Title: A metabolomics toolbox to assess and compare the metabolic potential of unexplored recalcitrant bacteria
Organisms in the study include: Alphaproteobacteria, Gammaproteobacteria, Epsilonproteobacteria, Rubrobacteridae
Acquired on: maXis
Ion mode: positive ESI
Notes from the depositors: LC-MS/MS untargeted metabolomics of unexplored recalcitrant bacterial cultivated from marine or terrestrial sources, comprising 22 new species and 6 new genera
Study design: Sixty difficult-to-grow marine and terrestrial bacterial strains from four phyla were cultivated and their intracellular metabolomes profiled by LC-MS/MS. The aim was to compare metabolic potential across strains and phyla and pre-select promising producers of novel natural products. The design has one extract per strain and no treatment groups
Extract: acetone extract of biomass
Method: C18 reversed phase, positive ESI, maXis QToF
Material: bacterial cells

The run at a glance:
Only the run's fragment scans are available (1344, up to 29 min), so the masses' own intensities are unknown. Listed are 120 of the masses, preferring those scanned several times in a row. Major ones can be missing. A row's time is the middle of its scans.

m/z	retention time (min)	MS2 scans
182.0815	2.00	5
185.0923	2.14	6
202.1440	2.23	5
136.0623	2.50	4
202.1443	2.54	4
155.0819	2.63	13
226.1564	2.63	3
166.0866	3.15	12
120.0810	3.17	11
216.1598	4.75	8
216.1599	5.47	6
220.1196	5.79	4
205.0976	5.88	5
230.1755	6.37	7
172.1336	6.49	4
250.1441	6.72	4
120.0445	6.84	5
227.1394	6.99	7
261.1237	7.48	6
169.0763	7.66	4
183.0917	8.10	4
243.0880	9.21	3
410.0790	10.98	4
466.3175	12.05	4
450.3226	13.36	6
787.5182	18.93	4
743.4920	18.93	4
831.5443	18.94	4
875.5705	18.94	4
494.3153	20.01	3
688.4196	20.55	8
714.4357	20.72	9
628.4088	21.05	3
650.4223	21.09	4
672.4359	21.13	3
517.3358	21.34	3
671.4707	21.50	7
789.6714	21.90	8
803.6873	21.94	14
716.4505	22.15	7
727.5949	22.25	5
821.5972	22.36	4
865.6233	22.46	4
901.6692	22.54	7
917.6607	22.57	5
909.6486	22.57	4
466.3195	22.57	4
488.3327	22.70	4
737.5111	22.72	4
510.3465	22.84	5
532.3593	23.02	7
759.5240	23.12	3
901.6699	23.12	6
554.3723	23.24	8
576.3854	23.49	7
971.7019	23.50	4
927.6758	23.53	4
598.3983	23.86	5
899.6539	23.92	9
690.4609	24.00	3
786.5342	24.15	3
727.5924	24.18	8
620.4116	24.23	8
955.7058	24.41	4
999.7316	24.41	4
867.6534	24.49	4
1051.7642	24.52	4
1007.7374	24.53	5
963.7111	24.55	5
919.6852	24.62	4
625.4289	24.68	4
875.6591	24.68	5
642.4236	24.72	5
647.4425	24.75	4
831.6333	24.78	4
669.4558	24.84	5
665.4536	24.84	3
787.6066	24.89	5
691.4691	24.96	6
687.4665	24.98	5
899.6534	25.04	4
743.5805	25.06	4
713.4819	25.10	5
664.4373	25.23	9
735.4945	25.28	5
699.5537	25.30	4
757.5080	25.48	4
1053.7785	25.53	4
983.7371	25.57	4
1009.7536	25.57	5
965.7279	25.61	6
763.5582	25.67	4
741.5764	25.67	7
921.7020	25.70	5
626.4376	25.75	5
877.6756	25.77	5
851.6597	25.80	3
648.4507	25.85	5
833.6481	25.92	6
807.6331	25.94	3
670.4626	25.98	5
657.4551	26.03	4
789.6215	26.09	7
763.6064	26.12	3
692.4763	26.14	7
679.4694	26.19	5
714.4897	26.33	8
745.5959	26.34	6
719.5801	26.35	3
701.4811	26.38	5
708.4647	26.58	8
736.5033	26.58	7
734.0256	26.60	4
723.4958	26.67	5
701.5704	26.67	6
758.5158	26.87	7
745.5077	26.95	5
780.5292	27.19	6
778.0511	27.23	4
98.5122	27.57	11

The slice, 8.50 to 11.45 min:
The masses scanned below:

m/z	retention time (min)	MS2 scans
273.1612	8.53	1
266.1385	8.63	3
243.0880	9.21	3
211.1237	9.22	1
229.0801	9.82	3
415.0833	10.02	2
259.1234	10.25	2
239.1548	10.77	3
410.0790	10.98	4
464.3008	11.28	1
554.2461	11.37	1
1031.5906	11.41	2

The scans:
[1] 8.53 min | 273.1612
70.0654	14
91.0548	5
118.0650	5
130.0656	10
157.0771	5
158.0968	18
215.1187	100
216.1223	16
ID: Small ions: 158.0968 C11H12N+, 130.0656 C9H8N+, 118.0650 C8H8N+, 91.0548 C7H7+, 70.0654 C4H8N+. Tentative formulas, best first: C16H21N2O2+, score 0.33. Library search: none.

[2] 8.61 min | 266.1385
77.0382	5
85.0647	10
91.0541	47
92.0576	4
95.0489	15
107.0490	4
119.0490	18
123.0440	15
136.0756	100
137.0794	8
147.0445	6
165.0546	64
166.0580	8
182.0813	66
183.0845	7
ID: Composition C14H20NO4+; not identified further. Class: Carboxylic acids and derivatives.
Fragment ions: m/z 77.0382 C6H5+; m/z 85.0647 C5H9O+; m/z 91.0541 C7H7+; m/z 95.0489 C6H7O+; m/z 119.0490 C8H7O+; m/z 123.0440 C7H7O2+; m/z 136.0756 C8H10NO+; m/z 147.0445 C9H7O2+; m/z 165.0546 C9H9O3+; m/z 182.0813 C9H12NO3+

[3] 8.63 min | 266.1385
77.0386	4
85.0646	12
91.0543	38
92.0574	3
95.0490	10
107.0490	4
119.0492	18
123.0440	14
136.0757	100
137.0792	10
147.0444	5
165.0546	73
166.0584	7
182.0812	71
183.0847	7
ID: Composition C14H20NO4+; not identified further. Class: Carboxylic acids and derivatives.
Fragment ions: m/z 85.0646 C5H9O+; m/z 91.0543 C7H7+; m/z 95.0490 C6H7O+; m/z 119.0492 C8H7O+; m/z 123.0440 C7H7O2+; m/z 136.0757 C8H10NO+; m/z 147.0444 C9H7O2+; m/z 165.0546 C9H9O3+; m/z 182.0812 C9H12NO3+

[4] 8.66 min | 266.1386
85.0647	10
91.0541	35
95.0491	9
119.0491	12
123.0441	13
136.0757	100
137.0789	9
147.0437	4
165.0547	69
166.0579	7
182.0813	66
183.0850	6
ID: Composition C14H20NO4+; not identified further.
Fragment ions: m/z 85.0647 C5H9O+; m/z 91.0541 C7H7+; m/z 95.0491 C6H7O+; m/z 119.0491 C8H7O+; m/z 123.0441 C7H7O2+; m/z 136.0757 C8H10NO+; m/z 147.0437 C9H7O2+; m/z 165.0547 C9H9O3+; m/z 182.0813 C9H12NO3+

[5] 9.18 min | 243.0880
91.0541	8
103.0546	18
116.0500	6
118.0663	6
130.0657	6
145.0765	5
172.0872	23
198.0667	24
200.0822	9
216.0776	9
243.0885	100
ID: Level 2: lumichrome | C12H10N4O2 | [M+H]+ | Cc1cc2nc3[nH]c(=O)[nH]c(=O)c3nc2cc1C.
Fragment ions: m/z 91.0541 C7H7+; m/z 103.0546 C8H7+; m/z 116.0500 C8H6N+; m/z 130.0657 C9H8N+; m/z 145.0765 C9H9N2+; m/z 172.0872 C10H10N3+; m/z 198.0667 C11H8N3O+; m/z 200.0822 C11H10N3O+; m/z 216.0776 C11H10N3O2+; m/z 243.0885 C12H11N4O2+ (precursor)

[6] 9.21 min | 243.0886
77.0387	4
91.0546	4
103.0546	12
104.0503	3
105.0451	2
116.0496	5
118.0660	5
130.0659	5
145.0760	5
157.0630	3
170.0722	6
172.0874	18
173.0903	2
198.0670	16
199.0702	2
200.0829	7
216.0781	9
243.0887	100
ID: [M+H]+, C12H10N4O2, Cc1cc2nc3[nH]c(=O)[nH]c(=O)c3nc2cc1C, lumichrome [level 2]. (Pteridines and derivatives).
Fragment ions: m/z 91.0546 C7H7+; m/z 103.0546 C8H7+; m/z 104.0503 C7H6N+; m/z 116.0496 C8H6N+; m/z 118.0660 C8H8N+; m/z 130.0659 C9H8N+; m/z 145.0760 C9H9N2+; m/z 157.0630 C9H7N3+•; m/z 170.0722 C10H8N3+; m/z 172.0874 C10H10N3+; m/z 198.0670 C11H8N3O+; m/z 200.0829 C11H10N3O+; m/z 216.0781 C11H10N3O2+; m/z 243.0887 C12H11N4O2+ (precursor)

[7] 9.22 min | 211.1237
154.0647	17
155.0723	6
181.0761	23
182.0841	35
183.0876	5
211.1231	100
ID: [M+H]+ of C14H14N2; best candidate, uncertain: 1-propyl-9H-pyrido[3,4-b]indole, CCCc1nccc2c1[nH]c1ccccc12.
Fragment ions: m/z 154.0647 C11H8N+; m/z 155.0723 C11H9N+•; m/z 181.0761 C12H9N2+; m/z 182.0841 C12H10N2+•; m/z 211.1231 C14H15N2+ (precursor)
Possible structures for C14H14N2 [M+H]+ (probability): 0.67 1-propyl-9H-pyrido[3,4-b]indole, CCCc1nccc2c1[nH]c1ccccc12; 0.33 something else

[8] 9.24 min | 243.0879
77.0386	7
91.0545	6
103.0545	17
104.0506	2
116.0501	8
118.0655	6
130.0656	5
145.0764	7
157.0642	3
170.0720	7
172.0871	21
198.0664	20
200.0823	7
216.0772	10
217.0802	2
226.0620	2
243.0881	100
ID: Neutral formula C12H10N4O2 ([M+H]+); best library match lumichrome, SMILES Cc1cc2nc3[nH]c(=O)[nH]c(=O)c3nc2cc1C. Isomers are not excluded. Belongs to Organoheterocyclic compounds / Pteridines and derivatives.
Fragment ions: m/z 77.0386 C6H5+ phenyl; m/z 91.0545 C7H7+; m/z 103.0545 C8H7+; m/z 116.0501 C8H6N+; m/z 118.0655 C8H8N+; m/z 130.0656 C9H8N+; m/z 145.0764 C9H9N2+; m/z 170.0720 C10H8N3+; m/z 172.0871 C10H10N3+; m/z 198.0664 C11H8N3O+; m/z 200.0823 C11H10N3O+; m/z 216.0772 C11H10N3O2+; m/z 243.0881 C12H11N4O2+ (precursor)

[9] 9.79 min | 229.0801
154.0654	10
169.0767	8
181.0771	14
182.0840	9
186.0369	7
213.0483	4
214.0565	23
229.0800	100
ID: C13H13N2S+; most likely C13H12N2S as [M+H]+. No structure assigned.
Fragment ions: m/z 154.0654 C11H8N+; m/z 169.0767 C11H9N2+; m/z 181.0771 C12H9N2+; m/z 182.0840 C12H10N2+•; m/z 186.0369 C11H8NS+; m/z 213.0483 C12H9N2S+; m/z 214.0565 C12H10N2S+•; m/z 229.0800 C13H13N2S+ (precursor)
Possible structures for C13H12N2S [M+H]+ (probability): 0.23 1-methyl-4-methylthio-beta-carboline, CSc1cnc(C)c2[nH]c3ccccc3c12; 0.77 something else

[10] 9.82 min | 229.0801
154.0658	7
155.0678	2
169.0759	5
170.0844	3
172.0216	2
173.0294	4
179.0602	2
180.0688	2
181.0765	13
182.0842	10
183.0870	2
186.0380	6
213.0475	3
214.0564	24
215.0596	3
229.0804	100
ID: C13H13N2S+; most likely C13H12N2S as [M+H]+. No structure assigned.
Fragment ions: m/z 154.0658 C11H8N+; m/z 169.0759 C11H9N2+; m/z 170.0844 C11H10N2+•; m/z 172.0216 C10H6NS+; m/z 173.0294 C10H7NS+•; m/z 179.0602 C12H7N2+; m/z 181.0765 C12H9N2+; m/z 182.0842 C12H10N2+•; m/z 186.0380 C11H8NS+; m/z 213.0475 C12H9N2S+; m/z 214.0564 C12H10N2S+•; m/z 229.0804 C13H13N2S+ (precursor)
Possible structures for C13H12N2S [M+H]+ (probability): 0.41 1-methyl-4-methylthio-beta-carboline, CSc1cnc(C)c2[nH]c3ccccc3c12; 0.03 CSc1ccc2c(c1)[nH]c1c(C)nccc12 (in silico); 0.03 CSc1cc2c([nH]c3ccccc32)c(C)n1 (in silico); 0.53 something else

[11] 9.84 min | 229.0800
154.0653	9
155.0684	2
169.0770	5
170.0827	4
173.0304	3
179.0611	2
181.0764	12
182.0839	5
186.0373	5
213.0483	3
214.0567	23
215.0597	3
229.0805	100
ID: C13H13N2S+; most likely C13H12N2S as [M+H]+. No structure assigned.
Fragment ions: m/z 154.0653 C11H8N+; m/z 169.0770 C11H9N2+; m/z 173.0304 C10H7NS+•; m/z 179.0611 C12H7N2+; m/z 181.0764 C12H9N2+; m/z 182.0839 C12H10N2+•; m/z 186.0373 C11H8NS+; m/z 213.0483 C12H9N2S+; m/z 214.0567 C12H10N2S+•; m/z 229.0805 C13H13N2S+ (precursor)
Possible structures for C13H12N2S [M+H]+ (probability): 0.41 1-methyl-4-methylthio-beta-carboline, CSc1cnc(C)c2[nH]c3ccccc3c12; 0.03 CSc1ccc2c(c1)[nH]c1c(C)nccc12 (in silico); 0.03 CSc1cc2c([nH]c3ccccc32)c(C)n1 (in silico); 0.53 something else

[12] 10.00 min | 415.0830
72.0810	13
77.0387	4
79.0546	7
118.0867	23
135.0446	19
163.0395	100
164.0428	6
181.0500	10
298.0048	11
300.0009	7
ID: Tentative formulas, best first: C12H19N2O14+, score 0.60. The first would be C12H18N2O14 as [M+H]+. Assuming C12H19N2O14+: assigned ions: 298.0048 C7H8NO12+, 181.0500 C9H9O4+, 163.0395 C9H7O3+, 135.0446 C8H7O2+, 118.0867 C5H12NO2+, 79.0546 C6H7+, 77.0387 C6H5+, 72.0810 C4H10N+. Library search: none.

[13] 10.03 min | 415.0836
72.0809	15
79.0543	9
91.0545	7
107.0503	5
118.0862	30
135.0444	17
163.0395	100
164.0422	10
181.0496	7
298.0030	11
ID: Tentative formulas, best first: C12H19N2O14+, score 0.62. The first would be C12H18N2O14 as [M+H]+. Assuming C12H19N2O14+: assigned ions: 298.0030 C7H8NO12+, 181.0496 C9H9O4+, 163.0395 C9H7O3+, 135.0444 C8H7O2+, 118.0862 C5H12NO2+, 107.0503 C7H7O+, 91.0545 C7H7+, 79.0543 C6H7+, 72.0809 C4H10N+. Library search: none.

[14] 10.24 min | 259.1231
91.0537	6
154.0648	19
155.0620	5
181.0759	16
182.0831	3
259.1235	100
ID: C18H15N2+; most likely C18H14N2 as [M+H]+. No structure assigned.
Fragment ions: m/z 91.0537 C7H7+; m/z 154.0648 C11H8N+; m/z 181.0759 C12H9N2+; m/z 182.0831 C12H10N2+•; m/z 259.1235 C18H15N2+ (precursor)
Possible structures for C18H14N2 [M+H]+ (probability): 0.25 1-benzyl-9H-pyrido[3,4-b]indole, c1ccc(Cc2nccc3c2[nH]c2ccccc23)cc1; 0.08 Marinoquinoline C, c1ccc(Cc2nc3ccccc3c3cc[nH]c23)cc1; 0.67 something else

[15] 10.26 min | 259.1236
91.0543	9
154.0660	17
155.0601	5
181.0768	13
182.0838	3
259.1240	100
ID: C18H15N2+; most likely C18H14N2 as [M+H]+. No structure assigned.
Fragment ions: m/z 91.0543 C7H7+; m/z 154.0660 C11H8N+; m/z 155.0601 C10H7N2+; m/z 181.0768 C12H9N2+; m/z 182.0838 C12H10N2+•; m/z 259.1240 C18H15N2+ (precursor)
Possible structures for C18H14N2 [M+H]+ (probability): 0.25 1-benzyl-9H-pyrido[3,4-b]indole, c1ccc(Cc2nccc3c2[nH]c2ccccc23)cc1; 0.08 Marinoquinoline C, c1ccc(Cc2nc3ccccc3c3cc[nH]c23)cc1; 0.67 something else

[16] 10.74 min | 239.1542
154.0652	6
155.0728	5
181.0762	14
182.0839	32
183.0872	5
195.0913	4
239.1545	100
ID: Composition C16H19N2+; not identified further.
Fragment ions: m/z 154.0652 C11H8N+; m/z 155.0728 C11H9N+•; m/z 181.0762 C12H9N2+; m/z 182.0839 C12H10N2+•; m/z 195.0913 C13H11N2+; m/z 239.1545 C16H19N2+ (precursor)

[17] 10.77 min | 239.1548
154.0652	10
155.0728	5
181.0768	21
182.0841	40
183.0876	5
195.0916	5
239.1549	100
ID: Composition C16H19N2+; not identified further.
Fragment ions: m/z 154.0652 C11H8N+; m/z 155.0728 C11H9N+•; m/z 181.0768 C12H9N2+; m/z 182.0841 C12H10N2+•; m/z 195.0916 C13H11N2+; m/z 239.1549 C16H19N2+ (precursor)

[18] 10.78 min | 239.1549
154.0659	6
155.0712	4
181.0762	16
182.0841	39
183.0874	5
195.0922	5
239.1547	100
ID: Composition C16H19N2+; not identified further.
Fragment ions: m/z 154.0659 C11H8N+; m/z 181.0762 C12H9N2+; m/z 182.0841 C12H10N2+•; m/z 195.0922 C13H11N2+; m/z 239.1547 C16H19N2+ (precursor)

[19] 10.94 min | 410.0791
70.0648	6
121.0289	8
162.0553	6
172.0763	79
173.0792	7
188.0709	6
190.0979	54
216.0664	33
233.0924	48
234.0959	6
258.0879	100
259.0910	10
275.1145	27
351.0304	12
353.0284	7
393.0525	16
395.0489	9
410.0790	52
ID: Losses from the precursor: NH3 to 393.0525. Small ions: 70.0648 C4H8N+. Tentative formulas, best first: C18H17N3NaO5S+, score 0.12. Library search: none.

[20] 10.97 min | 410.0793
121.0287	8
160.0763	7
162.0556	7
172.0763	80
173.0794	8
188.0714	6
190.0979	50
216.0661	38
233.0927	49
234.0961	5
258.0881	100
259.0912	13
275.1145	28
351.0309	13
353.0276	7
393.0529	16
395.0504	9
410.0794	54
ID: Losses from the precursor: NH3 to 393.0529. Tentative formulas, best first: C18H17N3NaO5S+, score 0.12. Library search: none.

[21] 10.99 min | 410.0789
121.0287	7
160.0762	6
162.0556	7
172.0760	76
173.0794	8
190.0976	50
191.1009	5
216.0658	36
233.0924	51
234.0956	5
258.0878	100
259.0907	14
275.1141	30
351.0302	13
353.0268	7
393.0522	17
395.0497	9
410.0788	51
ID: Losses from the precursor: NH3 to 393.0522. Tentative formulas, best first: C18H17N3NaO5S+, score 0.16. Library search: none.

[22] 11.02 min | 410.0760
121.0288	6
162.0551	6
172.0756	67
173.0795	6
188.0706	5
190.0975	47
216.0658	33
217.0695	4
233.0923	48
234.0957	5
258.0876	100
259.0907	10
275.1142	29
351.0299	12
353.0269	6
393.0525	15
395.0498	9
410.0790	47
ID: No formula scored well. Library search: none.

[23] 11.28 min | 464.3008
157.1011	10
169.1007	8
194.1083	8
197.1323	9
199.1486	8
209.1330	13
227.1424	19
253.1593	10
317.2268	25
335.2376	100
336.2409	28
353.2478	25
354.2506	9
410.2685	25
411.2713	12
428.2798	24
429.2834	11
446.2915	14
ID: [M+H]+ of C26H41NO6; best candidate, uncertain: 7-oxo-glycodeoxycholate, CC(CCC(=O)NCC(=O)O)C1CCC2C3C(=O)CC4CC(O)CCC4(C)C3CC(O)C12C.
Fragment ions: m/z 157.1011 C12H13+; m/z 169.1007 C13H13+; m/z 197.1323 C15H17+; m/z 199.1486 C15H19+; m/z 209.1330 C16H17+; m/z 227.1424 C16H19O+; m/z 253.1593 C18H21O+; m/z 317.2268 C24H29+; m/z 335.2376 C24H31O+; m/z 353.2478 C24H33O2+; m/z 410.2685 C26H36NO3+; m/z 428.2798 C26H38NO4+; m/z 446.2915 C26H40NO5+
Possible structures for C26H41NO6 [M+H]+ (probability): 0.60 7-oxo-glycodeoxycholate, CC(CCC(=O)NCC(=O)O)C1CCC2C3C(=O)CC4CC(O)CCC4(C)C3CC(O)C12C; 0.40 something else

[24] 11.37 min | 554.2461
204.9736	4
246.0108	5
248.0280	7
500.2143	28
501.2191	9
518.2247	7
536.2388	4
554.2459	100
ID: Losses from the precursor: 2 H2O to 518.2247, 3 H2O to 500.2143. No formula scored well. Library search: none.

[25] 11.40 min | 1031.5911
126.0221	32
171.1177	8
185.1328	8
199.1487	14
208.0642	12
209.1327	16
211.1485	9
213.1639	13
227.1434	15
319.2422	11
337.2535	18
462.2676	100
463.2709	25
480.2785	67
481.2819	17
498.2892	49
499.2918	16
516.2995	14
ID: Composition C52H91N2O14S2+; not identified further. Class: Steroids and steroid derivatives.
Fragment ions: m/z 126.0221 C2H8NO3S+; m/z 171.1177 C13H15+; m/z 185.1328 C14H17+; m/z 199.1487 C15H19+; m/z 208.0642 C7H14NO4S+; m/z 211.1485 C16H19+; m/z 213.1639 C16H21+; m/z 227.1434 C16H19O+; m/z 462.2676 C26H40NO4S+

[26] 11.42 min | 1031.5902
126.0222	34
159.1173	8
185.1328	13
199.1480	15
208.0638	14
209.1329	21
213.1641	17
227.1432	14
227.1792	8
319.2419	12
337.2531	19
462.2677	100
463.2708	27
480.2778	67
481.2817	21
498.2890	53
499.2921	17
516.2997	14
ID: Composition C52H91N2O14S2+; not identified further. Class: Steroids and steroid derivatives.
Fragment ions: m/z 126.0222 C2H8NO3S+; m/z 159.1173 C12H15+; m/z 185.1328 C14H17+; m/z 199.1480 C15H19+; m/z 208.0638 C7H14NO4S+; m/z 213.1641 C16H21+; m/z 227.1432 C16H19O+; m/z 227.1792 C17H23+

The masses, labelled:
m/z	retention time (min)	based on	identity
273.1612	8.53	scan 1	unknown
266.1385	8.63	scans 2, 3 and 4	C14H20NO4+
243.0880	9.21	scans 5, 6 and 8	putatively lumichrome, C12H10N4O2 [M+H]+
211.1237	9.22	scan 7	tentatively 1-propyl-9H-pyrido[3,4-b]indole, C14H14N2 [M+H]+
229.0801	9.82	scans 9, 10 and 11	probably C13H12N2S [M+H]+
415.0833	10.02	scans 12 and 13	unknown
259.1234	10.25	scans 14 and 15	probably C18H14N2 [M+H]+
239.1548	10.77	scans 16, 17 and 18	C16H19N2+
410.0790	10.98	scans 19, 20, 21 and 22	unknown
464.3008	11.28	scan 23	tentatively 7-oxo-glycodeoxycholate, C26H41NO6 [M+H]+
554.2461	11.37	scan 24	unknown
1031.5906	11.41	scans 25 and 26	C52H91N2O14S2+